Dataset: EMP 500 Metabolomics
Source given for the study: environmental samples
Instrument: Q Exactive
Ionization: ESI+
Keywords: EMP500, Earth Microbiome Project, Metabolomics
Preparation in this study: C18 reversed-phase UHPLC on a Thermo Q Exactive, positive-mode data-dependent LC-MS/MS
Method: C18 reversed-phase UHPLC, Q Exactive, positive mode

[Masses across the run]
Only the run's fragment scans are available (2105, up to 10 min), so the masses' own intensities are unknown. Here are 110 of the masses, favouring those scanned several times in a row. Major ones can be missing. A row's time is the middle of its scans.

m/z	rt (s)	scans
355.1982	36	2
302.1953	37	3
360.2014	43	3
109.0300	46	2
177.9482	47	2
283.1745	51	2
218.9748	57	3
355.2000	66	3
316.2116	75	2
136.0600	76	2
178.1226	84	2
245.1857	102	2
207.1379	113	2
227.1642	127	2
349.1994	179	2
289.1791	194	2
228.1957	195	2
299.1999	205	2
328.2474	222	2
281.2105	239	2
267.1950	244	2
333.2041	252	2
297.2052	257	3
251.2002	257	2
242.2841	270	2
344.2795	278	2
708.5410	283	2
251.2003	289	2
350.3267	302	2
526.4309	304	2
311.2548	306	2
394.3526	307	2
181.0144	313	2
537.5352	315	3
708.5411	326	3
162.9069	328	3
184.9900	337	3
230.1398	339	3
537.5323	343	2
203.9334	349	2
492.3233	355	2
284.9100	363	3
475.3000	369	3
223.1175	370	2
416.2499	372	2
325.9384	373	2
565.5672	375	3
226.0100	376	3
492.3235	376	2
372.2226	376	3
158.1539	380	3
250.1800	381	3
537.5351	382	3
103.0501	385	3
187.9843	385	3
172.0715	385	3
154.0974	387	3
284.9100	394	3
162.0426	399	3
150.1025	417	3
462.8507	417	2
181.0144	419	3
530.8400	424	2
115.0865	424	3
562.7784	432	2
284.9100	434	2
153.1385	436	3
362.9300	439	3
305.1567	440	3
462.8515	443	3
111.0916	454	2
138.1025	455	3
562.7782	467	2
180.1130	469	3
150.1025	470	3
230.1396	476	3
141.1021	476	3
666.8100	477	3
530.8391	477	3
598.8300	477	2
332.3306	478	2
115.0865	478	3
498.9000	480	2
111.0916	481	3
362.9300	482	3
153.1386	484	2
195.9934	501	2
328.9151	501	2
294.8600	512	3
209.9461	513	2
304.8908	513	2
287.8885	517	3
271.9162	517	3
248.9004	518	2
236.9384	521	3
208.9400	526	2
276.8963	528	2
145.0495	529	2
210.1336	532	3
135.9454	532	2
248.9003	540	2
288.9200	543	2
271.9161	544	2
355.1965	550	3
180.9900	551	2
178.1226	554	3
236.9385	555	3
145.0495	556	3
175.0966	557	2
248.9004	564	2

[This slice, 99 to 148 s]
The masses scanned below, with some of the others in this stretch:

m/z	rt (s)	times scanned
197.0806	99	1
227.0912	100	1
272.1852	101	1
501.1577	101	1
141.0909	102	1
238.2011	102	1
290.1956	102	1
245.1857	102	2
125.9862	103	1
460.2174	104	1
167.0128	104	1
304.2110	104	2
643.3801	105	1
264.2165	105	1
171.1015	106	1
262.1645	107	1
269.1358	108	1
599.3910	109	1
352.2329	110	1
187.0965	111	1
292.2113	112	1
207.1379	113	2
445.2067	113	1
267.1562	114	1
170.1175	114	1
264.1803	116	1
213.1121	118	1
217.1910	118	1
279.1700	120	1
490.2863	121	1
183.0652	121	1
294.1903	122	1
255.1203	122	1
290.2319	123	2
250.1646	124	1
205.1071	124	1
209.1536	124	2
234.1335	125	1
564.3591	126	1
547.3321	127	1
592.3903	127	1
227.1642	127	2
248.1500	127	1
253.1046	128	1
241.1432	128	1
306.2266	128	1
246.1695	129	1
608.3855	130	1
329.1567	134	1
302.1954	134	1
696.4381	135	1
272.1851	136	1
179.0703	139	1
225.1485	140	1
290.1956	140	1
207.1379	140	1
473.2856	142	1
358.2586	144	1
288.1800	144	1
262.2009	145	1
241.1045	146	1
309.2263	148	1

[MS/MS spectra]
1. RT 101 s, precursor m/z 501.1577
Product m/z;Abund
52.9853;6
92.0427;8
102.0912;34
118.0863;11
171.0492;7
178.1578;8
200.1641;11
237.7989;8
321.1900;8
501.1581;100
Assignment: Ion formula C20H30NaO13+; adduct and structure open. This scan alone may not settle the call.

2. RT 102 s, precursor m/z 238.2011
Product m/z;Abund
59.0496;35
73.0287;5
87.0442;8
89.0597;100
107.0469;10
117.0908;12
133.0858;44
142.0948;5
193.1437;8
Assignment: Ion formula probably C11H28NO4+. Likely class: Organooxygen compounds.
Possible structures for C11H24O4 [M+NH4]+ (probability):
- 2-[2-(2-pentoxyethoxy)ethoxy]ethanol, CCCCCOCCOCCOCCO (0.06)
- 1-[2-[2-(2-methoxyethoxy)ethoxy]ethoxy]butane, CCCCOCCOCCOCCOC (0.04)
- other (0.90)

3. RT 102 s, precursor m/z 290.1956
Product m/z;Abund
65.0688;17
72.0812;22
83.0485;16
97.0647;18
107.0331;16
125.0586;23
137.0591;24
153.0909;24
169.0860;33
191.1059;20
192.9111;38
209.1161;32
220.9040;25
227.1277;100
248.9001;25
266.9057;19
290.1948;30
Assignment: Ion formula probably C14H28NO5+. This scan alone may not settle the call.

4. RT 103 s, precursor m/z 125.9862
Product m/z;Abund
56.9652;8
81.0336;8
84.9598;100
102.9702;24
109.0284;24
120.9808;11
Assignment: Reads as calcium adduct ion (CaC3H4NO2+).

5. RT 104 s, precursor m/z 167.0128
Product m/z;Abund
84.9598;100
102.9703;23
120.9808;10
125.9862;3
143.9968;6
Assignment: Likely inorganic or metal-containing ion.

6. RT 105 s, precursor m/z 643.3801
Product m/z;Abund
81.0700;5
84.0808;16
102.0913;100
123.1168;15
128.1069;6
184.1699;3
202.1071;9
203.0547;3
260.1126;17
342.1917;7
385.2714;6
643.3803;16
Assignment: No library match. Tentative formulas, best first: C32H55N2O11+, score 0.38. Low-mass fragments fit 128.1069 C7H14NO+, 123.1168 C9H15+, 102.0913 C5H12NO+, 84.0808 C5H10N+, 81.0700 C6H9+.

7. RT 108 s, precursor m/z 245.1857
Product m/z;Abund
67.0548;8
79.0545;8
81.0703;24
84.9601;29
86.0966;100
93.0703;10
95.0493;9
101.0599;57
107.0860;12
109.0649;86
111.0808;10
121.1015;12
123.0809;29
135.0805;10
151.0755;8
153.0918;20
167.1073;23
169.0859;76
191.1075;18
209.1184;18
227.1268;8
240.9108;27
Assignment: [M+H]+ of C12H24N2O3; a weak lead is H-Leu-Ile-OH, CCC(C)C(NC(=O)C(N)CC(C)C)C(=O)O or something close to it. Likely class: Carboxylic acids and derivatives. This scan alone may not settle the call.

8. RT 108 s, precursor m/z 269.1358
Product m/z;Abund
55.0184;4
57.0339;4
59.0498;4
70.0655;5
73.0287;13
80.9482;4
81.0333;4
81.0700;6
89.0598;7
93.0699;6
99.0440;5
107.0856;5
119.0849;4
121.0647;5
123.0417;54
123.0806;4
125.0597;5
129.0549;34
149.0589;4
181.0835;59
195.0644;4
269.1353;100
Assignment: Ion formula probably C12H22NaO5+. Another ion of the same compound would help confirm this.

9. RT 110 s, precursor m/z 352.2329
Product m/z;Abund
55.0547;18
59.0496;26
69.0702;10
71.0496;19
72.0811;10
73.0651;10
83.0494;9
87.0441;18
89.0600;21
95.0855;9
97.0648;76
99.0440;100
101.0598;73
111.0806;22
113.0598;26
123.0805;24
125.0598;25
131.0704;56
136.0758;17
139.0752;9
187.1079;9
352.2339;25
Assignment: C16H34NO7+; most likely C16H30O7 as [M+NH4]+. No structure assigned. This scan alone may not settle the call.

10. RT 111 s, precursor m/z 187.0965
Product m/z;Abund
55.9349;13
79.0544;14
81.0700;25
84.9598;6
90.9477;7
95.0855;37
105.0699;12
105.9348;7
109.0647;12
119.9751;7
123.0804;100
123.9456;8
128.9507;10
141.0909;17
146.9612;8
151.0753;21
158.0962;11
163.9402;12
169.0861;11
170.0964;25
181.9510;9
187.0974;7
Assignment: Fragments: 123.0804 C8H11O+, 95.0855 C7H11+. C9H15O4+; most likely C9H14O4 as [M+H]+. No structure assigned.

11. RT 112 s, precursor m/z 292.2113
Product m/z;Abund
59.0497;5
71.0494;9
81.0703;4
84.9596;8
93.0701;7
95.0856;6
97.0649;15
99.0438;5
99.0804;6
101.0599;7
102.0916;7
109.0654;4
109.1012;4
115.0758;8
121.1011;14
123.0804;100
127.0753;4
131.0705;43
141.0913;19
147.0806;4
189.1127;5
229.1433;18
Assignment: Assigned product ions: 229.1433 C12H21O4+, 141.0913 C8H13O2+, 131.0705 C6H11O3+, 123.0804 C8H11O+, 121.1011 C9H13+, 97.0649 C6H9O+. Ion formula probably C14H30NO5+.

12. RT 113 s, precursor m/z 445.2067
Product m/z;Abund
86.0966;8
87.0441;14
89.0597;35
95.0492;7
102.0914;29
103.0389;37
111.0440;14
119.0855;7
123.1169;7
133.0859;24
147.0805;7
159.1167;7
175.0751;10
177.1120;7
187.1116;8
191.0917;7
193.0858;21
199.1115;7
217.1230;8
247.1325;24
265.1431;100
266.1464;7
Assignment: [M+H]+ of C21H32O10; a weak lead is dihydrophaseic acid 4-O-glucoside, CC(C=CC1(O)C2(C)COC1(C)CC(OC1OC(CO)C(O)C(O)C1O)C2)=CC(=O)O or something close to it.
Possible structures for C21H32O10 [M+H]+ (probability):
- dihydrophaseic acid 4-O-glucoside, CC(C=CC1(O)C2(C)COC1(C)CC(OC1OC(CO)C(O)C(O)C1O)C2)=CC(=O)O (0.27)
- other (0.73)

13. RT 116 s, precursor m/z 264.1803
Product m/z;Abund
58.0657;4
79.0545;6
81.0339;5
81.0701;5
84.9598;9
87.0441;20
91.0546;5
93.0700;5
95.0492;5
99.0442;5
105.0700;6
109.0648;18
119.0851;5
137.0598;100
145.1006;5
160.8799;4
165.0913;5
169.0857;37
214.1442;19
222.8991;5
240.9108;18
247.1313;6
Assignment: Assigned ions: 169.0857 C9H13O3+, 137.0598 C8H9O2+. Ion formula probably C12H26NO5+.

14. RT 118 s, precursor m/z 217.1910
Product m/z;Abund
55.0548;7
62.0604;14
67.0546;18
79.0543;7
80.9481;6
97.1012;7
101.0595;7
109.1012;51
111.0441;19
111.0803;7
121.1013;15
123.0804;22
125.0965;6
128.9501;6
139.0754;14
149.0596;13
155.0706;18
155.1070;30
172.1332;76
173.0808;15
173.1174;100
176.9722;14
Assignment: Ion formula C11H25N2O2+; adduct and structure open. This scan alone may not settle the call.

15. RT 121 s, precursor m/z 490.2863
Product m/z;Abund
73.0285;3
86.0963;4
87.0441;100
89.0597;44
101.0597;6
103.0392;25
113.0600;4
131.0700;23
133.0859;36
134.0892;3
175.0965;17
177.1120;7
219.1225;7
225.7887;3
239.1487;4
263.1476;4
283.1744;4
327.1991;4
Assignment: C20H44NO12+; most likely C20H40O12 as [M+NH4]+. No structure assigned.

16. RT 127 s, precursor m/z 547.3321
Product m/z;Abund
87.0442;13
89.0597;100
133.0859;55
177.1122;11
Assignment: Assigned ions: 133.0859 C6H13O3+, 89.0597 C4H9O2+, 87.0442 C4H7O2+. Likely dodecaethylene glycol, OCCOCCOCCOCCOCCOCCOCCOCCOCCOCCOCCOCCO (C24H50O13, [M+H]+). Likely class: Organooxygen compounds.
Possible structures for C24H50O13 [M+H]+ (probability):
- dodecaethylene glycol, OCCOCCOCCOCCOCCOCCOCCOCCOCCOCCOCCOCCO (0.84)
- other (0.16)

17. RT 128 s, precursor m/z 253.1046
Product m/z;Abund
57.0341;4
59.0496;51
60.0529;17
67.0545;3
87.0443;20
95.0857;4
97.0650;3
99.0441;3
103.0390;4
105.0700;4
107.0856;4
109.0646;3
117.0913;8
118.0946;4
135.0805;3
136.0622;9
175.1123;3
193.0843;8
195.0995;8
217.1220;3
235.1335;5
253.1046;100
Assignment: Fragment formulas: 195.0995 C9H16NaO3+, 193.0843 C9H14NaO3+, 117.0913 C6H13O2+, 87.0443 C4H7O2+, 59.0496 C3H7O+, 57.0341 C3H5O+. Ion formula probably C11H18NaO5+.

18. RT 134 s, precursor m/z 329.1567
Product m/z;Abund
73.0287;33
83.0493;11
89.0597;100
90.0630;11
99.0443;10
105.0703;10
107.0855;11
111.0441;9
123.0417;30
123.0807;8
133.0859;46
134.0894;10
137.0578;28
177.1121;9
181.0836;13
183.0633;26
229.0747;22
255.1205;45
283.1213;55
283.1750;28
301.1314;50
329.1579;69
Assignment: Ion formula probably C14H26NaO7+.

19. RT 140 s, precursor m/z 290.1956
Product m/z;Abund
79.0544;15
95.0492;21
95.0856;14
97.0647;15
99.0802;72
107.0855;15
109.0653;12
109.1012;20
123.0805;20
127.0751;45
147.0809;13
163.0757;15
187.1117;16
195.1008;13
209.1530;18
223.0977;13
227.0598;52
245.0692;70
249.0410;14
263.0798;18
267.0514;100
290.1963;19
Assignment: C14H28NO5+; most likely C14H24O5 as [M+NH4]+. No structure assigned. This scan alone may not settle the call.

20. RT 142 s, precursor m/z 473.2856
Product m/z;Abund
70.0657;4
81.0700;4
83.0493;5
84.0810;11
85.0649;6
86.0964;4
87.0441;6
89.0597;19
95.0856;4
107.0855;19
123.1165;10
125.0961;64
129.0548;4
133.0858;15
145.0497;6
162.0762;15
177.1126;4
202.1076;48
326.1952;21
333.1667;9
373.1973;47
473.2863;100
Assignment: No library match. Tentative formulas, best first: C23H41N2O8+, score 0.58. Low-mass fragments fit 162.0762 C6H12NO4+, 133.0858 C6H13O3+, 125.0961 C8H13O+, 107.0855 C8H11+, 89.0597 C4H9O2+.

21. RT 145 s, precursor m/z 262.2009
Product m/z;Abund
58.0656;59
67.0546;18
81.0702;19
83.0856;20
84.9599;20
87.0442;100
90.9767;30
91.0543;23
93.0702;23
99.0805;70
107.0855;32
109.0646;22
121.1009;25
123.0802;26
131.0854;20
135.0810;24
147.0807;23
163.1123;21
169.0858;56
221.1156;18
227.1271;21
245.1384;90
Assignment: Ion formula probably C13H28NO4+. This scan alone may not settle the call.

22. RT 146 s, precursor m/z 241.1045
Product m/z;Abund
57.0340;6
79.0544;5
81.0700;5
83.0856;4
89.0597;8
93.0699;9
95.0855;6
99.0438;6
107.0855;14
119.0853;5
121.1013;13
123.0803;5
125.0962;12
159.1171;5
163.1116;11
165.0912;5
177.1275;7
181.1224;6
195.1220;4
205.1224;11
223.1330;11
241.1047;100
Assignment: Ion formula probably C10H18NaO5+.

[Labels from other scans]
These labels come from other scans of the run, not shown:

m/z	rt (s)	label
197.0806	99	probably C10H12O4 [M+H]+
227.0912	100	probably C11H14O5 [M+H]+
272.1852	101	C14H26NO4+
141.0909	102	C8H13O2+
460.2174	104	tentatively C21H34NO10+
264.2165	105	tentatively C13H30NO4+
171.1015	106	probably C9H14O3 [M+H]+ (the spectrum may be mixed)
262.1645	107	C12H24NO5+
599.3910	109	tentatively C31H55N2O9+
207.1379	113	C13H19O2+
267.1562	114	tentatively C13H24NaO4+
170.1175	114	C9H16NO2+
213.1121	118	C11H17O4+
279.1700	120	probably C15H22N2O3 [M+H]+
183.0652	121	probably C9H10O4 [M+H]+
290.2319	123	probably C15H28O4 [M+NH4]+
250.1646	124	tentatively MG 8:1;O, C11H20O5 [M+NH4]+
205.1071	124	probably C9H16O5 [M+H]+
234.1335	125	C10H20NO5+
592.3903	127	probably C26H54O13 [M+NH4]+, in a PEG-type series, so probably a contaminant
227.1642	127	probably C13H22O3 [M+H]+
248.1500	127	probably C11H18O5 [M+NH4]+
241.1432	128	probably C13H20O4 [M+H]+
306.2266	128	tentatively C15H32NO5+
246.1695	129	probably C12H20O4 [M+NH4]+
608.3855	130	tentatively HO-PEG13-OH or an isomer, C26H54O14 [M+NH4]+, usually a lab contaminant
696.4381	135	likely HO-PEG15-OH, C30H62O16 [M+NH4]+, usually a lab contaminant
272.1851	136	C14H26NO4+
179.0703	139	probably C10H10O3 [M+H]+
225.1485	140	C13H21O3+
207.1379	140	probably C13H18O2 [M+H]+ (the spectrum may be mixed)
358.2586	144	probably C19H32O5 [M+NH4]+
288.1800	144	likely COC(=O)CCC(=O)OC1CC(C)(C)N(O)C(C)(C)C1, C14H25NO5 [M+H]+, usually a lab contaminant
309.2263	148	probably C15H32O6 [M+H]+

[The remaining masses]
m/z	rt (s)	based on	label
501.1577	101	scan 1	probably C20H30NaO13+
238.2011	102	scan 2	tentatively C11H28NO4+
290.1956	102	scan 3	tentatively C14H28NO5+
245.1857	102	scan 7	tentatively H-Leu-Ile-OH or an isomer, C12H24N2O3 [M+H]+
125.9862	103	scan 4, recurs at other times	probably a calcium adduct ion (perhaps background, or a peak's tail)
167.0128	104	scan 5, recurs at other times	probably an inorganic or metal-containing ion (perhaps background, or a peak's tail)
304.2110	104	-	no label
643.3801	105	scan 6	no label
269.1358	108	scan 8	tentatively C12H22NaO5+
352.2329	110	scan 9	probably C16H30O7 [M+NH4]+
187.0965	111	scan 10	probably C9H14O4 [M+H]+
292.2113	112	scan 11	tentatively C14H30NO5+
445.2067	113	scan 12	tentatively dihydrophaseic acid 4-O-glucoside or an isomer, C21H32O10 [M+H]+
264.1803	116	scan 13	tentatively C12H26NO5+
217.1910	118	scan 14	probably C11H25N2O2+
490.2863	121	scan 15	probably C20H40O12 [M+NH4]+
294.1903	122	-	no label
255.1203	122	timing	probably [M+Na]+ of the molecule that gives 250.1646 (tentatively MG 8:1;O)
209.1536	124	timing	probably [M+H-H2O]+ of the molecule that gives 227.1642 (C13H22O3)
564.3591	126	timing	probably [M+NH4]+ of the molecule that gives 547.3321 (likely dodecaethylene glycol), usually a lab contaminant
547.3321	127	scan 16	likely dodecaethylene glycol, C24H50O13 [M+H]+, usually a lab contaminant
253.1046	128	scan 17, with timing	probably [M+Na]+ of the molecule that gives 248.1500 (C11H18O5)
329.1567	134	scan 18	tentatively C14H26NaO7+
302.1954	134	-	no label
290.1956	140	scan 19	probably C14H24O5 [M+NH4]+
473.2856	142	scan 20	no label
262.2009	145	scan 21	tentatively C13H28NO4+
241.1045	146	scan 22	tentatively C10H18NaO5+

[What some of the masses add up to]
- At 124 s, 2 masses probably come from one molecule, tentatively MG 8:1;O (C11H20O5): 250.1646 [M+NH4]+ and 255.1203 [M+Na]+.
- At 127 s, 2 masses probably come from one molecule, likely dodecaethylene glycol (C24H50O13), usually a lab contaminant: 547.3321 [M+H]+ and 564.3591 [M+NH4]+.
- At 127 s, 2 masses probably come from one molecule, C13H22O3: 227.1642 [M+H]+ and 209.1536 [M+H-H2O]+.
- At 127 s, 2 masses probably come from one molecule, C11H18O5: 248.1500 [M+NH4]+ and 253.1046 [M+Na]+.